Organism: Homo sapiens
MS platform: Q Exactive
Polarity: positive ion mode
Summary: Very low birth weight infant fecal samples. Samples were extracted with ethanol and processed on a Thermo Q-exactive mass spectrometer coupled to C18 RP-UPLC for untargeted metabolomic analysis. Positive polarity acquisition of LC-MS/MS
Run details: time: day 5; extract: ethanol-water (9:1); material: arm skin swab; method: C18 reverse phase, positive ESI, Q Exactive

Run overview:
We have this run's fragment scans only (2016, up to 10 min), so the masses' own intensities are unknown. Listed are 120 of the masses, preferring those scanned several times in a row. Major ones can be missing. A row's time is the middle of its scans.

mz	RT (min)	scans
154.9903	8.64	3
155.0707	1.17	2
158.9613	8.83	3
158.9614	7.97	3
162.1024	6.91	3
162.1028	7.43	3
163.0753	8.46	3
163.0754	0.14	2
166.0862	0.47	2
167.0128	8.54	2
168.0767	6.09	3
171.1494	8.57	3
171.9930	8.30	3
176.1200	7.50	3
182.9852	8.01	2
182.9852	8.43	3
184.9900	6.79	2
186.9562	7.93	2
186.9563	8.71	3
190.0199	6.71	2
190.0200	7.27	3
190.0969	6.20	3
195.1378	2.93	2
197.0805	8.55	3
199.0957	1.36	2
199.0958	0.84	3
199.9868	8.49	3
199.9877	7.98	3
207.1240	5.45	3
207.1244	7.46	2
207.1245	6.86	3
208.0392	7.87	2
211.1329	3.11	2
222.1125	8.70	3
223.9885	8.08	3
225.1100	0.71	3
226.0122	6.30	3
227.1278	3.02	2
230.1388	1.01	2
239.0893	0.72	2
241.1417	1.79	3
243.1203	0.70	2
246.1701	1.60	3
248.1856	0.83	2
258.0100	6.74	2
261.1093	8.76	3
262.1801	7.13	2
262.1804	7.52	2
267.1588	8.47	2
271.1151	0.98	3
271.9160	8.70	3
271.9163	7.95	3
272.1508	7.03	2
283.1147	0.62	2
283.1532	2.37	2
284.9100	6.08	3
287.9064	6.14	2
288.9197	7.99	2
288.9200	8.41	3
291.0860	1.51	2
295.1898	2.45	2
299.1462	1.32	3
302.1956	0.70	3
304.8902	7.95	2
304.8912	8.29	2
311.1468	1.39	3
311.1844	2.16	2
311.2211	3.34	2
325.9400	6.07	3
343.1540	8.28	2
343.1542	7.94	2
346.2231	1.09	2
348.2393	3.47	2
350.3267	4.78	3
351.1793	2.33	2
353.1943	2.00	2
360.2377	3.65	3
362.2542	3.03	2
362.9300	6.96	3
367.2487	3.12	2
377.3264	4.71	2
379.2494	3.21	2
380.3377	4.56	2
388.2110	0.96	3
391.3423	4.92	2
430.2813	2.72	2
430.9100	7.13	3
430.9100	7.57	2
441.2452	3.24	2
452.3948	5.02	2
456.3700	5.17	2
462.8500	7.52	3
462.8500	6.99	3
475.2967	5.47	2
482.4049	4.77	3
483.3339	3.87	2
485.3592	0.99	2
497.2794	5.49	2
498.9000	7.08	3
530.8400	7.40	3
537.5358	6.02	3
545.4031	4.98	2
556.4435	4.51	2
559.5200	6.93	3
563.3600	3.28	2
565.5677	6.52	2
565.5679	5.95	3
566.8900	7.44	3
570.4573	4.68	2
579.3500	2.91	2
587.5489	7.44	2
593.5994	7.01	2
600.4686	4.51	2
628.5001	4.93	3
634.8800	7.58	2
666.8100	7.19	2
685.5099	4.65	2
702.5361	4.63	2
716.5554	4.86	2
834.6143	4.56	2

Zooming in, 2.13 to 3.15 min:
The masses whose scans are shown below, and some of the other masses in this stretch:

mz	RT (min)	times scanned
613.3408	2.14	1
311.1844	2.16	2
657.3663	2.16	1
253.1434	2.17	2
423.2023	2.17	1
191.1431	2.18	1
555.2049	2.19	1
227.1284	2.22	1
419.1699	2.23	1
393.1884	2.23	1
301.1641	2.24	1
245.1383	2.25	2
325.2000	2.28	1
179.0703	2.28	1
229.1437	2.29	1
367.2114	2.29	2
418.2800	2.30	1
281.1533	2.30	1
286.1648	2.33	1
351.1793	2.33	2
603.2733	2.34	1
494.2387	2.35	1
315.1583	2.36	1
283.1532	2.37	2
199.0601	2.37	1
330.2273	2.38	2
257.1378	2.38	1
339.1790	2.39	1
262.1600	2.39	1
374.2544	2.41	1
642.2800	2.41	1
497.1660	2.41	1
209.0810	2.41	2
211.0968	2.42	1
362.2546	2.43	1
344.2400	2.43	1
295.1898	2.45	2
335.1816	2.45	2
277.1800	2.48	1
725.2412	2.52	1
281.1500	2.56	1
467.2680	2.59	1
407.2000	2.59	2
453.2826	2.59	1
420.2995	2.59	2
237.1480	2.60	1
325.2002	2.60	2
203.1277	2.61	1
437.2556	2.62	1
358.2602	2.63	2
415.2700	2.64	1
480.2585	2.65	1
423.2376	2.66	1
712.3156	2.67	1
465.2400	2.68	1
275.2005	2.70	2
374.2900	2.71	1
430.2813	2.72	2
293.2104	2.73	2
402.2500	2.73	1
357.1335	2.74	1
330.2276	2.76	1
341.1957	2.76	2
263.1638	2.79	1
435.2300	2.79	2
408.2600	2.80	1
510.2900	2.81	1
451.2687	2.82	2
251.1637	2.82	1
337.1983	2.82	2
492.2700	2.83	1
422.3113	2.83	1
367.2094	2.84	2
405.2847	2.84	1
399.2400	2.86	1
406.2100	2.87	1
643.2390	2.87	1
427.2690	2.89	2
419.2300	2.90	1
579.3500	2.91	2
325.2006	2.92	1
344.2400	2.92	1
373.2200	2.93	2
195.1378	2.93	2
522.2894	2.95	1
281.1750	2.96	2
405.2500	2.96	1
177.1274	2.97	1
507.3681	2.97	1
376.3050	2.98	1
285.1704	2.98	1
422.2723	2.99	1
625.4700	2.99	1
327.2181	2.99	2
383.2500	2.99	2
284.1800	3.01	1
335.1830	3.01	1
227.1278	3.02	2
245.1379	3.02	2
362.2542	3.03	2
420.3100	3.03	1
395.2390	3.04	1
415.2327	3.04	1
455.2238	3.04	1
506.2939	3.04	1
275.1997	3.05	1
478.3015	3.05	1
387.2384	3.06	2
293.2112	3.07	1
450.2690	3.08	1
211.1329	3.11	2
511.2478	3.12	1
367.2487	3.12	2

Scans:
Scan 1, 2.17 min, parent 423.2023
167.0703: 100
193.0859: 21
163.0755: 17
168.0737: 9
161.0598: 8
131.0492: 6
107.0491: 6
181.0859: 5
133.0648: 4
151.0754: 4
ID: Composition C22H31O8+; not identified further. Class: Dibenzylbutane lignans. Possibly formed in the source.
Fragment ions: 193.0859 C11H13O3+; 181.0859 C10H13O3+; 167.0703 C9H11O3+; 163.0755 C10H11O2+; 161.0598 C10H9O2+; 133.0648 C9H9O+; 131.0492 C9H7O+; 107.0491 C7H7O+

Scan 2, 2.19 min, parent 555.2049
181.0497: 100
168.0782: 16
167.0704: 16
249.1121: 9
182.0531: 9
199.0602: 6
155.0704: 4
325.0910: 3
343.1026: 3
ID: C26H35O13+; most likely C26H34O13 as [M+H]+. No structure assigned. Class: Tannins.
Fragment ions: 249.1121 C14H17O4+; 199.0602 C9H11O5+; 181.0497 C9H9O4+; 168.0782 C9H12O3+•; 167.0704 C9H11O3+; 155.0704 C8H11O3+
Structure candidates for C26H34O13 [M+H]+, most likely first: COc1cc(C(=O)OCC2OC(Oc3c(OC)cc(CCCO)cc3OC)C(O)C(O)C2O)cc(OC)c1O (in silico), p=0.13; not listed, p=0.87

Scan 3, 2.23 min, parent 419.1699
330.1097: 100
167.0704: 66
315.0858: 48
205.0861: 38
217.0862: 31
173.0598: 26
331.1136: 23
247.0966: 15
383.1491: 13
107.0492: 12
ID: Tentative: syringaresinol (C22H26O8, [M+H]+), COc1cc(C2OCC3C(c4cc(OC)c(O)c(OC)c4)OCC23)cc(OC)c1O, or a close isomer. Class: Lignans, neolignans and related compounds > Furanoid lignans.
Fragment ions: 330.1097 C18H18O6+•; 315.0858 C17H15O6+; 247.0966 C14H15O4+; 217.0862 C13H13O3+; 205.0861 C12H13O3+; 173.0598 C11H9O2+; 167.0704 C9H11O3+; 107.0492 C7H7O+

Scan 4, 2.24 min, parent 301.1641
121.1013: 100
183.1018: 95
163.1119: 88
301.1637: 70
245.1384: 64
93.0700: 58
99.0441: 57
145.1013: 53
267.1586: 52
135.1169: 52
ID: Composition C15H25O6+; not identified further.
Fragment ions: 301.1637 C15H25O6+ precursor; 245.1384 C12H21O5+ (loss of C3H4O); 183.1018 C10H15O3+; 163.1119 C11H15O+; 145.1013 C11H13+; 135.1169 C10H15+; 99.0441 C5H7O2+; 93.0700 C7H9+

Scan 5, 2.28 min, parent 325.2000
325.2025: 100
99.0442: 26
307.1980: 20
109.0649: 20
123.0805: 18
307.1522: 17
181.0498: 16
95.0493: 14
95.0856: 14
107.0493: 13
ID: Composition C18H29O5+; not identified further.
Fragment ions: 325.2025 C18H29O5+ precursor; 181.0498 C9H9O4+; 109.0649 C7H9O+; 107.0493 C7H7O+; 99.0442 C5H7O2+; 95.0856 C7H11+; 95.0493 C6H7O+

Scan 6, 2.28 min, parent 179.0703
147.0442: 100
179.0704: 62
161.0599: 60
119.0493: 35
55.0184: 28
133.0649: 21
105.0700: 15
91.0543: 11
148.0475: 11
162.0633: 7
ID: Neutral formula C10H10O3 ([M+H]+); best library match Coniferyl aldehyde, SMILES Oc1ccc(C=CC=O)cc1OC. A positional isomer or stereoisomer could give the same spectrum. Compound class: Phenols.
Fragment ions: 179.0704 C10H11O3+ precursor; 161.0599 C10H9O2+ (loss of H2O); 147.0442 C9H7O2+ coumaroyl acylium; 133.0649 C9H9O+ (loss of CH2O2); 119.0493 C8H7O+ (loss of C2H4O2); 105.0700 C8H9+ (loss of C2H2O3); 91.0543 C7H7+ benzyl/tropylium; 55.0184 C3H3O+

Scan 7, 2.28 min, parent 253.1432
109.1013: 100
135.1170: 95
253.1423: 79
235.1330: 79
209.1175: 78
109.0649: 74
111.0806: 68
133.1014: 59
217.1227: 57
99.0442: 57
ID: Composition C14H21O4+; not identified further.
Fragment ions: 253.1423 C14H21O4+ precursor; 235.1330 C14H19O3+ (loss of H2O); 217.1227 C14H17O2+ (loss of 2 H2O); 209.1175 C12H17O3+ (loss of C2H4O); 135.1170 C10H15+; 133.1014 C10H13+; 111.0806 C7H11O+; 109.1013 C8H13+; 109.0649 C7H9O+; 99.0442 C5H7O2+

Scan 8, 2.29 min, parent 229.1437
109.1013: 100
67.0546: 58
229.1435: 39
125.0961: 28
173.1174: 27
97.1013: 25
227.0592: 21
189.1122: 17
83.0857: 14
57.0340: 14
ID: C12H21O4+; most likely C12H20O4 as [M+H]+. No structure assigned.
Fragment ions: 229.1435 C12H21O4+ precursor; 189.1122 C9H17O4+ (loss of C3H4); 173.1174 C9H17O3+ (loss of C3H4O); 125.0961 C8H13O+; 109.1013 C8H13+; 97.1013 C7H13+; 83.0857 C6H11+; 67.0546 C5H7+; 57.0340 C3H5O+

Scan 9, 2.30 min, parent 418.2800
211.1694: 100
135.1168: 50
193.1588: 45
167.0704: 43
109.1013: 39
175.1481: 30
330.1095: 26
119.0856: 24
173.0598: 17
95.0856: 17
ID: C21H40NO7+; most likely C21H36O7 as [M+NH4]+. No structure assigned.
Fragment ions: 211.1694 C13H23O2+; 193.1588 C13H21O+; 175.1481 C13H19+; 173.0598 C11H9O2+; 167.0704 C9H11O3+; 135.1168 C10H15+; 119.0856 C9H11+; 109.1013 C8H13+; 95.0856 C7H11+

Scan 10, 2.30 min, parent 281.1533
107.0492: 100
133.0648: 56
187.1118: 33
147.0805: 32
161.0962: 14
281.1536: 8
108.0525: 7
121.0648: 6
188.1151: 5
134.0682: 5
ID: Composition C19H21O2+; not identified further.
Fragment ions: 281.1536 C19H21O2+ precursor; 187.1118 C13H15O+ (loss of C6H6O); 161.0962 C11H13O+; 147.0805 C10H11O+; 133.0648 C9H9O+; 121.0648 C8H9O+; 107.0492 C7H7O+

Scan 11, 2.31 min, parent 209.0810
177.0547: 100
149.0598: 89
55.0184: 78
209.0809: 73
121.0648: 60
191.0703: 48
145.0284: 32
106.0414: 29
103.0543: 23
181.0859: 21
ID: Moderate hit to Sinapaldehyde, COc1cc(C=CC=O)cc(OC)c1O; C11H12O4 as [M+H]+. The formula is firmer than the structure. Class: Phenols.
Fragment ions: 209.0809 C11H13O4+ precursor; 191.0703 C11H11O3+ (loss of H2O); 177.0547 C10H9O3+ (loss of CH4O); 149.0598 C9H9O2+ (loss of C2H4O2); 145.0284 C9H5O2+; 121.0648 C8H9O+ (loss of C3H4O3); 103.0543 C8H7+; 55.0184 C3H3O+

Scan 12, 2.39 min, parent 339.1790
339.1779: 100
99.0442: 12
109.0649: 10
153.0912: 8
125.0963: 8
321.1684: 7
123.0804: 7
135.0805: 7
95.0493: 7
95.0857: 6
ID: Composition C18H27O6+; not identified further. This scan alone may not settle the call.
Fragment ions: 339.1779 C18H27O6+ precursor; 321.1684 C18H25O5+ (loss of H2O); 153.0912 C9H13O2+; 135.0805 C9H11O+; 125.0963 C8H13O+; 109.0649 C7H9O+; 99.0442 C5H7O2+; 95.0857 C7H11+; 95.0493 C6H7O+

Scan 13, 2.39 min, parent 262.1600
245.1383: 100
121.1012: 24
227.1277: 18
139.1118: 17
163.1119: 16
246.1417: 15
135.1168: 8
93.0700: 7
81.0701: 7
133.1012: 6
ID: By mass alone: 81.0701 C6H9+. No confident formula. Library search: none.

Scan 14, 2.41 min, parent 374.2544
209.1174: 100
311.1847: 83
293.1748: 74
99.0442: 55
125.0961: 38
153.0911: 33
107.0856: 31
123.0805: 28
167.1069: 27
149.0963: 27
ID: C19H36NO6+; most likely C19H32O6 as [M+NH4]+. No structure assigned.
Fragment ions: 311.1847 C17H27O5+; 293.1748 C17H25O4+; 167.1069 C10H15O2+; 153.0911 C9H13O2+; 149.0963 C10H13O+; 125.0961 C8H13O+; 107.0856 C8H11+; 99.0442 C5H7O2+

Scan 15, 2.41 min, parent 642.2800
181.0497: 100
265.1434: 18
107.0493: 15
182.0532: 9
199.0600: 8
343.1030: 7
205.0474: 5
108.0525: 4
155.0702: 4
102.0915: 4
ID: C30H44NO14+; most likely C30H40O14 as [M+NH4]+. No structure assigned. This scan alone may not settle the call.
Fragment ions: 343.1030 C15H19O9+; 265.1434 C15H21O4+; 199.0600 C9H11O5+; 181.0497 C9H9O4+; 107.0493 C7H7O+
Structure candidates for C30H40O14 [M+NH4]+, most likely first: COc1cc(C(=O)OCC2OC(OC3CC4(C)COC(C)(C3)C4(O)C=CC(C)=CC(=O)O)C(O)C(O)C2O)cc(OC)c1O, p=0.40; not listed, p=0.60

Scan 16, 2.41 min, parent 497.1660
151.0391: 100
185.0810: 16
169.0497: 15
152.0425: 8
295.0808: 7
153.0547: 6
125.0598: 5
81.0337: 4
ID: [M+H]+ of C23H28O12; a weak lead is COc1cc(C(=O)OCC2OC(Oc3cc(OC)c(OC)c(OC)c3)C(O)C(O)C2O)ccc1O or something close to it. Class: Tannins.
Fragment ions: 295.0808 C14H15O7+; 185.0810 C9H13O4+; 169.0497 C8H9O4+; 153.0547 C8H9O3+; 151.0391 C8H7O3+; 125.0598 C7H9O2+

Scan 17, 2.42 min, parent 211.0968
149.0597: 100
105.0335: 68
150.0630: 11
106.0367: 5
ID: [M+H]+ of C11H14O4; a weak lead is 2-(2-Hydroxyethoxy)ethyl benzoate, O=C(OCCOCCO)c1ccccc1 or something close to it. Class: Benzene and substituted derivatives.
Fragment ions: 149.0597 C9H9O2+ (loss of C2H6O2); 105.0335 C7H5O+
Structure candidates for C11H14O4 [M+H]+, most likely first: 2-(2-Hydroxyethoxy)ethyl benzoate, O=C(OCCOCCO)c1ccccc1, p=0.44; not listed, p=0.56

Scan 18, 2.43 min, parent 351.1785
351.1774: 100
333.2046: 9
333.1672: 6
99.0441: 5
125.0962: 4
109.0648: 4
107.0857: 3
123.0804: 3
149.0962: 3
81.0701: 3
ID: C17H28NaO6+; most likely C17H28O6 as [M+Na]+. No structure assigned.
Fragment ions: 351.1774 C17H28NaO6+ precursor; 333.1672 C17H26NaO5+ (loss of H2O); 149.0962 C10H13O+; 125.0962 C8H13O+; 109.0648 C7H9O+; 107.0857 C8H11+; 99.0441 C5H7O2+; 81.0701 C6H9+

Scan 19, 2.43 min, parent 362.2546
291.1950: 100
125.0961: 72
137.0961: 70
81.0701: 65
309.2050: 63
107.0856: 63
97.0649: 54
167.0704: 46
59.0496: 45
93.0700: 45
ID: [M+NH4]+ of C18H32O6; a weak lead is delta14-9-PhytoF, CCC(O)C=CC(O)C1CC(O)C(CCCCCCCC(=O)O)O1 or something close to it.
Fragment ions: 309.2050 C18H29O4+ (loss of 2 H2O + NH3); 291.1950 C18H27O3+; 167.0704 C9H11O3+; 137.0961 C9H13O+; 125.0961 C8H13O+; 107.0856 C8H11+; 97.0649 C6H9O+; 93.0700 C7H9+; 81.0701 C6H9+; 59.0496 C3H7O+
Structure candidates for C18H32O6 [M+NH4]+, most likely first: delta14-9-PhytoF, CCC(O)C=CC(O)C1CC(O)C(CCCCCCCC(=O)O)O1, p=0.08; FA 18:2+4O, CCC(O)C1CC(O)C(C=CC(O)CCCCCCCC(=O)O)O1, p=0.04; delta10-13-PhytoF, CCC1OC(C(O)C=CC(O)CCCCCCCC(=O)O)CC1O, p=0.03; not listed, p=0.85

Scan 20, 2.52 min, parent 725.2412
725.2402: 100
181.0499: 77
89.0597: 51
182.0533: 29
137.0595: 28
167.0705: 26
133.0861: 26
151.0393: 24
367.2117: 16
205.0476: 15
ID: By mass alone: 89.0597 C4H9O2+. Commonly read as 89.0597 (polyethylene glycol unit), though other structures fit. No confident formula. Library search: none.

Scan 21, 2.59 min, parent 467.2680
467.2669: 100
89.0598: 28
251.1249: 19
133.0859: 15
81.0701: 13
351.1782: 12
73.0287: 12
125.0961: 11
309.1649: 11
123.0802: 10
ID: By mass alone: 89.0598 C4H9O2+, 81.0701 C6H9+, 73.0287 C3H5O2+. Commonly read as 89.0598 (polyethylene glycol unit), though other structures fit. No confident formula. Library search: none.

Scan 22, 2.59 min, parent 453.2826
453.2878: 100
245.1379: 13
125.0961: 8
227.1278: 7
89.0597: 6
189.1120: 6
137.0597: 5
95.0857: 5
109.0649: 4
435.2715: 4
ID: Tentative composition C25H41O7+. This scan alone may not settle the call.
Fragment ions: 453.2878 C25H41O7+ precursor; 435.2715 C25H39O6+ (loss of H2O); 245.1379 C12H21O5+; 227.1278 C12H19O4+; 189.1120 C9H17O4+; 137.0597 C8H9O2+; 125.0961 C8H13O+; 109.0649 C7H9O+; 95.0857 C7H11+

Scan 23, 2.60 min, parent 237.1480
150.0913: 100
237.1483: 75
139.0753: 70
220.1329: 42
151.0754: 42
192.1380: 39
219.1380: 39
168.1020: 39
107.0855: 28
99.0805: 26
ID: C14H21O3+; most likely C14H20O3 as [M+H]+. No structure assigned.
Fragment ions: 237.1483 C14H21O3+ precursor; 219.1380 C14H19O2+ (loss of H2O); 151.0754 C9H11O2+ (loss of C5H10O); 139.0753 C8H11O2+ (loss of C6H10O); 107.0855 C8H11+; 99.0805 C6H11O+

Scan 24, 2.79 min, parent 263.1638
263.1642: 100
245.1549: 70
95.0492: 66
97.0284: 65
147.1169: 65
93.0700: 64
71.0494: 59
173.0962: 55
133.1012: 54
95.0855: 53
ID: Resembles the [M+H-H2O]+ spectrum of FA 18:3;O2 (m/z 293.2111); the precursor differs by -C2H6. Ion formula C16H23O3+. The formula is firmer than the structure.
Fragment ions: 263.1642 C16H23O3+ precursor; 245.1549 C16H21O2+ (loss of H2O); 147.1169 C11H15+; 133.1012 C10H13+; 95.0855 C7H11+; 95.0492 C6H7O+; 93.0700 C7H9+; 71.0494 C4H7O+

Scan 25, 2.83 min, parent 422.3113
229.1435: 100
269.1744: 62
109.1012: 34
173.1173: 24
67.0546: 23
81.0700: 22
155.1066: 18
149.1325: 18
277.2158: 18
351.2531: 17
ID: Probably MG 18:1;O3, C21H40O7, as [M+NH4]+.
Fragment ions: 351.2531 C21H35O4+; 277.2158 C18H29O2+; 229.1435 C12H21O4+; 173.1173 C9H17O3+; 155.1066 C9H15O2+; 149.1325 C11H17+; 109.1012 C8H13+; 81.0700 C6H9+; 67.0546 C5H7+

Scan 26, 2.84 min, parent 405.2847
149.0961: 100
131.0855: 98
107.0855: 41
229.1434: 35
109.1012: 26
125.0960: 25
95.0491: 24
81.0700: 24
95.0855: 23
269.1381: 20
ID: Comes out with scan 25, and together they fit one molecule, C21H40O7, as [M+NH4]+ there and [M+H]+ here. That would make the ion C21H41O7+.
Fragment ions: 229.1434 C12H21O4+; 149.0961 C10H13O+; 131.0855 C10H11+; 125.0960 C8H13O+; 109.1012 C8H13+; 107.0855 C8H11+; 95.0855 C7H11+; 95.0491 C6H7O+; 81.0700 C6H9+

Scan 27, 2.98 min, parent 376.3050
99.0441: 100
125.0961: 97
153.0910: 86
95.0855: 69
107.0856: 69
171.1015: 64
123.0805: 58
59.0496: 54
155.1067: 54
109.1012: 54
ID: C20H42NO5+; most likely C20H38O5 as [M+NH4]+. No structure assigned. This scan alone may not settle the call.
Fragment ions: 171.1015 C9H15O3+; 155.1067 C9H15O2+; 153.0910 C9H13O2+; 125.0961 C8H13O+; 109.1012 C8H13+; 107.0856 C8H11+; 99.0441 C5H7O2+; 95.0855 C7H11+; 59.0496 C3H7O+

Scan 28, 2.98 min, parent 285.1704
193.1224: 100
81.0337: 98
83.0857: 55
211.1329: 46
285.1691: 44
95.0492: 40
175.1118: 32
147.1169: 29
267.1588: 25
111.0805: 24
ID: C15H25O5+; most likely C15H24O5 as [M+H]+. No structure assigned.
Fragment ions: 285.1691 C15H25O5+ precursor; 267.1588 C15H23O4+ (loss of H2O); 211.1329 C12H19O3+ (loss of C3H6O2); 193.1224 C12H17O2+ (loss of C3H8O3); 175.1118 C12H15O+; 147.1169 C11H15+; 111.0805 C7H11O+; 95.0492 C6H7O+; 83.0857 C6H11+; 81.0337 C5H5O+
Structure candidates for C15H24O5 [M+H]+, most likely first: CCC=CCC1C(=O)CCC1CC(=O)OCC(O)CO, p=0.15; O=C(CCCCCCCc1ccco1)OCC(O)CO (in silico), p=0.05; not listed, p=0.80

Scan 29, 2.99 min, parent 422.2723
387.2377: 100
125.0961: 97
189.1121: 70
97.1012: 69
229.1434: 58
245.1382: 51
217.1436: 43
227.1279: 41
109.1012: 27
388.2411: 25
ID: Tentative composition C20H40NO8+.
Fragment ions: 387.2377 C20H35O7+ (loss of H2O + NH3); 245.1382 C12H21O5+; 229.1434 C12H21O4+; 227.1279 C12H19O4+; 217.1436 C11H21O4+; 189.1121 C9H17O4+; 125.0961 C8H13O+; 109.1012 C8H13+; 97.1012 C7H13+

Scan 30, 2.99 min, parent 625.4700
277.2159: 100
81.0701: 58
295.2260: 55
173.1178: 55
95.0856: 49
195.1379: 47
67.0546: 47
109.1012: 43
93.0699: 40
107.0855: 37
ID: Composition C36H65O8+; not identified further.
Fragment ions: 295.2260 C18H31O3+; 277.2159 C18H29O2+; 195.1379 C12H19O2+; 173.1178 C9H17O3+; 109.1012 C8H13+; 107.0855 C8H11+; 95.0856 C7H11+; 93.0699 C7H9+; 81.0701 C6H9+; 67.0546 C5H7+

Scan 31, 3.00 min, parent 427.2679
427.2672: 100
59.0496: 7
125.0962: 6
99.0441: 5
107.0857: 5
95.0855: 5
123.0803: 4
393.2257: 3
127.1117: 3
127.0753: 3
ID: Appears at about the same time as scan 25, and together they fit one molecule, C21H40O7, as [M+NH4]+ there and [M+Na]+ here. Without that clue: Tentative composition C23H39O7+. This scan alone may not settle the call.
Fragment ions: 427.2672 C23H39O7+ precursor; 393.2257 C22H33O6+; 127.1117 C8H15O+; 127.0753 C7H11O2+; 125.0962 C8H13O+; 107.0857 C8H11+; 99.0441 C5H7O2+; 95.0855 C7H11+; 59.0496 C3H7O+

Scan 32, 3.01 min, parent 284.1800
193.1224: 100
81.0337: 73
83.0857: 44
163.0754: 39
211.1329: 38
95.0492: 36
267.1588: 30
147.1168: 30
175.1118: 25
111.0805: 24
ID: By mass alone: 147.1168 C11H15+, 83.0857 C6H11+. No confident formula. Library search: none.

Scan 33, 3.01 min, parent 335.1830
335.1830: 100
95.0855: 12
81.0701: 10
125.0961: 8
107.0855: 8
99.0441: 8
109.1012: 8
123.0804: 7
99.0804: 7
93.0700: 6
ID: Tentative composition C17H28NaO5+. This scan alone may not settle the call.
Fragment ions: 335.1830 C17H28NaO5+ precursor; 125.0961 C8H13O+; 109.1012 C8H13+; 107.0855 C8H11+; 99.0804 C6H11O+; 99.0441 C5H7O2+; 95.0855 C7H11+; 93.0700 C7H9+; 81.0701 C6H9+

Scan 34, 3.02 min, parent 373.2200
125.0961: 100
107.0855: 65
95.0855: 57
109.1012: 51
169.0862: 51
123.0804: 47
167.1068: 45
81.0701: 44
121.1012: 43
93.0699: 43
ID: C19H33O7+; most likely C19H32O7 as [M+H]+. No structure assigned.
Fragment ions: 169.0862 C9H13O3+; 167.1068 C10H15O2+; 125.0961 C8H13O+; 109.1012 C8H13+; 107.0855 C8H11+; 95.0855 C7H11+; 93.0699 C7H9+; 81.0701 C6H9+

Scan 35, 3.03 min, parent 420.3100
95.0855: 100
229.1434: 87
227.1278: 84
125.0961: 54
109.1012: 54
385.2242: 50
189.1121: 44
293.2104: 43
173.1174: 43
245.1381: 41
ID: Candidate ion formulas, none certain: C25H42NO4+ 0.58. Assuming C25H42NO4+: fragments: 293.2104 C18H29O3+, 229.1434 C12H21O4+, 227.1278 C12H19O4+, 189.1121 C9H17O4+, 173.1174 C9H17O3+, 125.0961 C8H13O+, 109.1012 C8H13+, 95.0855 C7H11+. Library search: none.

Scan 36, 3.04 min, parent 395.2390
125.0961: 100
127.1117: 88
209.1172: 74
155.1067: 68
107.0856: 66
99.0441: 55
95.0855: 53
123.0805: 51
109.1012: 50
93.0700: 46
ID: Tentative composition C22H35O6+.
Fragment ions: 209.1172 C12H17O3+; 155.1067 C9H15O2+; 127.1117 C8H15O+; 125.0961 C8H13O+; 109.1012 C8H13+; 107.0856 C8H11+; 99.0441 C5H7O2+; 95.0855 C7H11+; 93.0700 C7H9+

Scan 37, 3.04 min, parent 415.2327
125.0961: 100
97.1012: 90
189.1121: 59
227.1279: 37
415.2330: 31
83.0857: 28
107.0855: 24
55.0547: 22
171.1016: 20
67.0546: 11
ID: Composition C21H35O8+; not identified further.
Fragment ions: 415.2330 C21H35O8+ precursor; 227.1279 C12H19O4+; 189.1121 C9H17O4+; 171.1016 C9H15O3+; 125.0961 C8H13O+; 107.0855 C8H11+; 97.1012 C7H13+; 83.0857 C6H11+; 67.0546 C5H7+; 55.0547 C4H7+

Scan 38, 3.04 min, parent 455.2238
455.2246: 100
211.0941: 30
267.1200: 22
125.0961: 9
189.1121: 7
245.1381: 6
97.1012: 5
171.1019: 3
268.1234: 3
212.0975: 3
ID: Tentative composition C21H36NaO9+.
Fragment ions: 455.2246 C21H36NaO9+ precursor; 267.1200 C12H20NaO5+; 245.1381 C12H21O5+; 211.0941 C9H16NaO4+; 189.1121 C9H17O4+; 171.1019 C9H15O3+; 125.0961 C8H13O+; 97.1012 C7H13+

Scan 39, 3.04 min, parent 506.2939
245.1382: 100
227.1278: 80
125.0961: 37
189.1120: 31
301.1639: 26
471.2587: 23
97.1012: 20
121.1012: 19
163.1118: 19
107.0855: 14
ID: Tentative composition C24H44NO10+.
Fragment ions: 471.2587 C24H39O9+ (loss of H2O + NH3); 301.1639 C15H25O6+; 245.1382 C12H21O5+; 227.1278 C12H19O4+; 189.1120 C9H17O4+; 163.1118 C11H15O+; 125.0961 C8H13O+; 107.0855 C8H11+; 97.1012 C7H13+

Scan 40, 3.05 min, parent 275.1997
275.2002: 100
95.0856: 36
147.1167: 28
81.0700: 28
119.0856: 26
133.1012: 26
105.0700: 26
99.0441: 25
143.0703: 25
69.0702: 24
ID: Composition C18H27O2+; not identified further. Class: Fatty Acyls.
Fragment ions: 275.2002 C18H27O2+ precursor; 147.1167 C11H15+; 133.1012 C10H13+; 119.0856 C9H11+; 105.0700 C8H9+; 99.0441 C5H7O2+; 95.0856 C7H11+; 81.0700 C6H9+; 69.0702 C5H9+

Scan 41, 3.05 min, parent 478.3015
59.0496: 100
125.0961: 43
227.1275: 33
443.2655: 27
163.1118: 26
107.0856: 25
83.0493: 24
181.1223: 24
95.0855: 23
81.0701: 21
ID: C23H44NO9+; most likely C23H40O9 as [M+NH4]+. No structure assigned.
Fragment ions: 443.2655 C23H39O8+ (loss of H2O + NH3); 227.1275 C12H19O4+; 181.1223 C11H17O2+; 163.1118 C11H15O+; 125.0961 C8H13O+; 107.0856 C8H11+; 95.0855 C7H11+; 83.0493 C5H7O+; 81.0701 C6H9+; 59.0496 C3H7O+

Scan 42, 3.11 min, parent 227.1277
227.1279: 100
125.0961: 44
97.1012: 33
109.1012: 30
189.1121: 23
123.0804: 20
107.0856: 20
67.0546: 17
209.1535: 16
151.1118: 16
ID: Composition C12H19O4+; not identified further. Possibly formed in the source.
Fragment ions: 227.1279 C12H19O4+ precursor; 189.1121 C9H17O4+ (loss of C3H2); 151.1118 C10H15O+ (loss of C2H4O3); 125.0961 C8H13O+; 109.1012 C8H13+; 107.0856 C8H11+; 97.1012 C7H13+; 67.0546 C5H7+

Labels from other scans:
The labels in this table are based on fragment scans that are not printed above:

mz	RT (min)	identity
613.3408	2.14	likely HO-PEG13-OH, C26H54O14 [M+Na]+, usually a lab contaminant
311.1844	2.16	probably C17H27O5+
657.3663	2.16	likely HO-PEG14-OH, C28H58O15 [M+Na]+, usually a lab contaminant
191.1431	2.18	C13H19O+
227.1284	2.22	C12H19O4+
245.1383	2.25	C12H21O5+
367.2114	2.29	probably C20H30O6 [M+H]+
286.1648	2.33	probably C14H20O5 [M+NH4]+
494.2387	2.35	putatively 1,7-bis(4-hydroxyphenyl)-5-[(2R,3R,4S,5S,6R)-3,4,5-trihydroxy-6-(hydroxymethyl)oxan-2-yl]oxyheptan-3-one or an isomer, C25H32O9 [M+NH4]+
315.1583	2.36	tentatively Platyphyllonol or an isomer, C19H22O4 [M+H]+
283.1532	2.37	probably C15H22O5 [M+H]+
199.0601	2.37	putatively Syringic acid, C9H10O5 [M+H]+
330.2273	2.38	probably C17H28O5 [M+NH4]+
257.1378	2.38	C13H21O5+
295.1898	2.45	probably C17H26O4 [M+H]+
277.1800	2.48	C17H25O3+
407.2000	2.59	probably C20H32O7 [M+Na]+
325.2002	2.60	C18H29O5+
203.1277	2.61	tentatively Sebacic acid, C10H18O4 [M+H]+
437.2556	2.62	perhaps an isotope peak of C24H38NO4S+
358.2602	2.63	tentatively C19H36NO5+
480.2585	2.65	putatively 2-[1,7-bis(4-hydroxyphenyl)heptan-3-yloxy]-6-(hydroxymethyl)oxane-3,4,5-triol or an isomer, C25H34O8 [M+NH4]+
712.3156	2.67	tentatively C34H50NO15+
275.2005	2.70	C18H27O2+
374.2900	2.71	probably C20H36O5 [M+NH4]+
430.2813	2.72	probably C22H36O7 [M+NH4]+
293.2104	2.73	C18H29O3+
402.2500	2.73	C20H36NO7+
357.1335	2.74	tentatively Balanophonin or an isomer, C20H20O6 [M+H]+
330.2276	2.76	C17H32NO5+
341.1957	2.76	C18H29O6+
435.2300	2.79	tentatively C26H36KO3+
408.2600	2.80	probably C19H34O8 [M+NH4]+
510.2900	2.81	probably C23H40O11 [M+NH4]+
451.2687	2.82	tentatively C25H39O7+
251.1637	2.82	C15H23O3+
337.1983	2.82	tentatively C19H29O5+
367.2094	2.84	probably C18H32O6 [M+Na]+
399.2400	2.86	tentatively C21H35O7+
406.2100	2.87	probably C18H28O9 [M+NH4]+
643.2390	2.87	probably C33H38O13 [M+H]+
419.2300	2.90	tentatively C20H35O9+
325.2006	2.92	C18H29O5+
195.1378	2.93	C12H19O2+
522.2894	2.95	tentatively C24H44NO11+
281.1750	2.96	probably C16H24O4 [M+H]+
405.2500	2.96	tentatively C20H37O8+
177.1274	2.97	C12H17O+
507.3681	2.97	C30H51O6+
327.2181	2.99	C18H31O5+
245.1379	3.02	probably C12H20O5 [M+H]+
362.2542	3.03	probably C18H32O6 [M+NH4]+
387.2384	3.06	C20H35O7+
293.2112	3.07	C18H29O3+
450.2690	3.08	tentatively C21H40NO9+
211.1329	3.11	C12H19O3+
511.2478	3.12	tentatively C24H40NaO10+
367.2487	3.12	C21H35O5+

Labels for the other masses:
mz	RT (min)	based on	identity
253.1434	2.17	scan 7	C14H21O4+
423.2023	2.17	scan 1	C22H31O8+
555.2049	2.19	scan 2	probably C26H34O13 [M+H]+
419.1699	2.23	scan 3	tentatively syringaresinol or an isomer, C22H26O8 [M+H]+
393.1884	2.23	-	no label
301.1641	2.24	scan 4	C15H25O6+
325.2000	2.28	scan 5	C18H29O5+
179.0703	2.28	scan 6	putatively Coniferyl aldehyde, C10H10O3 [M+H]+
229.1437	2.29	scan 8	probably C12H20O4 [M+H]+
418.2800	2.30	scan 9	probably C21H36O7 [M+NH4]+
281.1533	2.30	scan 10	C19H21O2+
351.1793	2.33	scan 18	probably C17H28O6 [M+Na]+
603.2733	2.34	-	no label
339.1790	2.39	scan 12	probably C18H27O6+
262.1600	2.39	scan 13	no label
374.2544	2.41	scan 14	probably C19H32O6 [M+NH4]+
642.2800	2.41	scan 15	probably C30H40O14 [M+NH4]+
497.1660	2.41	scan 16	tentatively COc1cc(C(=O)OCC2OC(Oc3cc(OC)c(OC)c(OC)c3)C(O)C(O)C2O)ccc1O or an isomer, C23H28O12 [M+H]+
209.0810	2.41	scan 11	tentatively Sinapaldehyde or an isomer, C11H12O4 [M+H]+
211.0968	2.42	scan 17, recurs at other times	tentatively 2-(2-Hydroxyethoxy)ethyl benzoate or an isomer, C11H14O4 [M+H]+, usually a lab contaminant (perhaps background, or a peak's tail)
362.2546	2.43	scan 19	tentatively delta14-9-PhytoF or an isomer, C18H32O6 [M+NH4]+
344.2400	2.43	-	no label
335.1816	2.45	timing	probably [M+Na]+ of the molecule that gives 330.2273 (C17H28O5)
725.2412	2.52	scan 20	no label
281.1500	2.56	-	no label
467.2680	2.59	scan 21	no label
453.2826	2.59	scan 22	tentatively C25H41O7+
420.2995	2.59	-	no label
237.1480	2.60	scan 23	probably C14H20O3 [M+H]+
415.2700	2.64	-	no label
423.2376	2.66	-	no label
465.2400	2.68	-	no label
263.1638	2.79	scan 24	C16H23O3+
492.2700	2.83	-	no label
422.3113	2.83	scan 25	likely MG 18:1;O3, C21H40O7 [M+NH4]+
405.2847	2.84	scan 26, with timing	probably [M+H]+ of the molecule that gives 422.3113 (likely MG 18:1;O3)
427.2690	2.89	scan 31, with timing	tentatively C23H39O7+, though it may just be [M+Na]+ of the molecule that gives 422.3113 (likely MG 18:1;O3)
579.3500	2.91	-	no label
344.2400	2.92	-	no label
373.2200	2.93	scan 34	probably C19H32O7 [M+H]+
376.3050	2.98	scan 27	probably C20H38O5 [M+NH4]+
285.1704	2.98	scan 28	probably C15H24O5 [M+H]+
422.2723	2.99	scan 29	tentatively C20H40NO8+
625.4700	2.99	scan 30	C36H65O8+
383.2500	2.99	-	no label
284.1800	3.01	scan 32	no label
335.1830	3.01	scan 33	tentatively C17H28NaO5+
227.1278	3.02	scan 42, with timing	probably [M+H-H2O]+ of the molecule that gives 245.1379 (C12H20O5)
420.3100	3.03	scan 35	no label
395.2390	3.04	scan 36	tentatively C22H35O6+
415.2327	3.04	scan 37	C21H35O8+
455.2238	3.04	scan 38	tentatively C21H36NaO9+
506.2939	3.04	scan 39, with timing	probably [2M+NH4]+ of the molecule that gives 245.1379 (C12H20O5)
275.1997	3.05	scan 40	C18H27O2+
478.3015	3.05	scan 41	probably C23H40O9 [M+NH4]+

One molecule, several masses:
- At 2.38 min, 2 masses probably come from one molecule, C17H28O5: 330.2273 [M+NH4]+ and 335.1816 [M+Na]+.
- At 2.83 min, 2 masses probably come from one molecule, likely MG 18:1;O3 (C21H40O7): 422.3113 [M+NH4]+ and 405.2847 [M+H]+.
- At 3.02 min, 3 masses probably come from one molecule, C12H20O5: 245.1379 [M+H]+, 227.1278 [M+H-H2O]+ and 506.2939 [2M+NH4]+.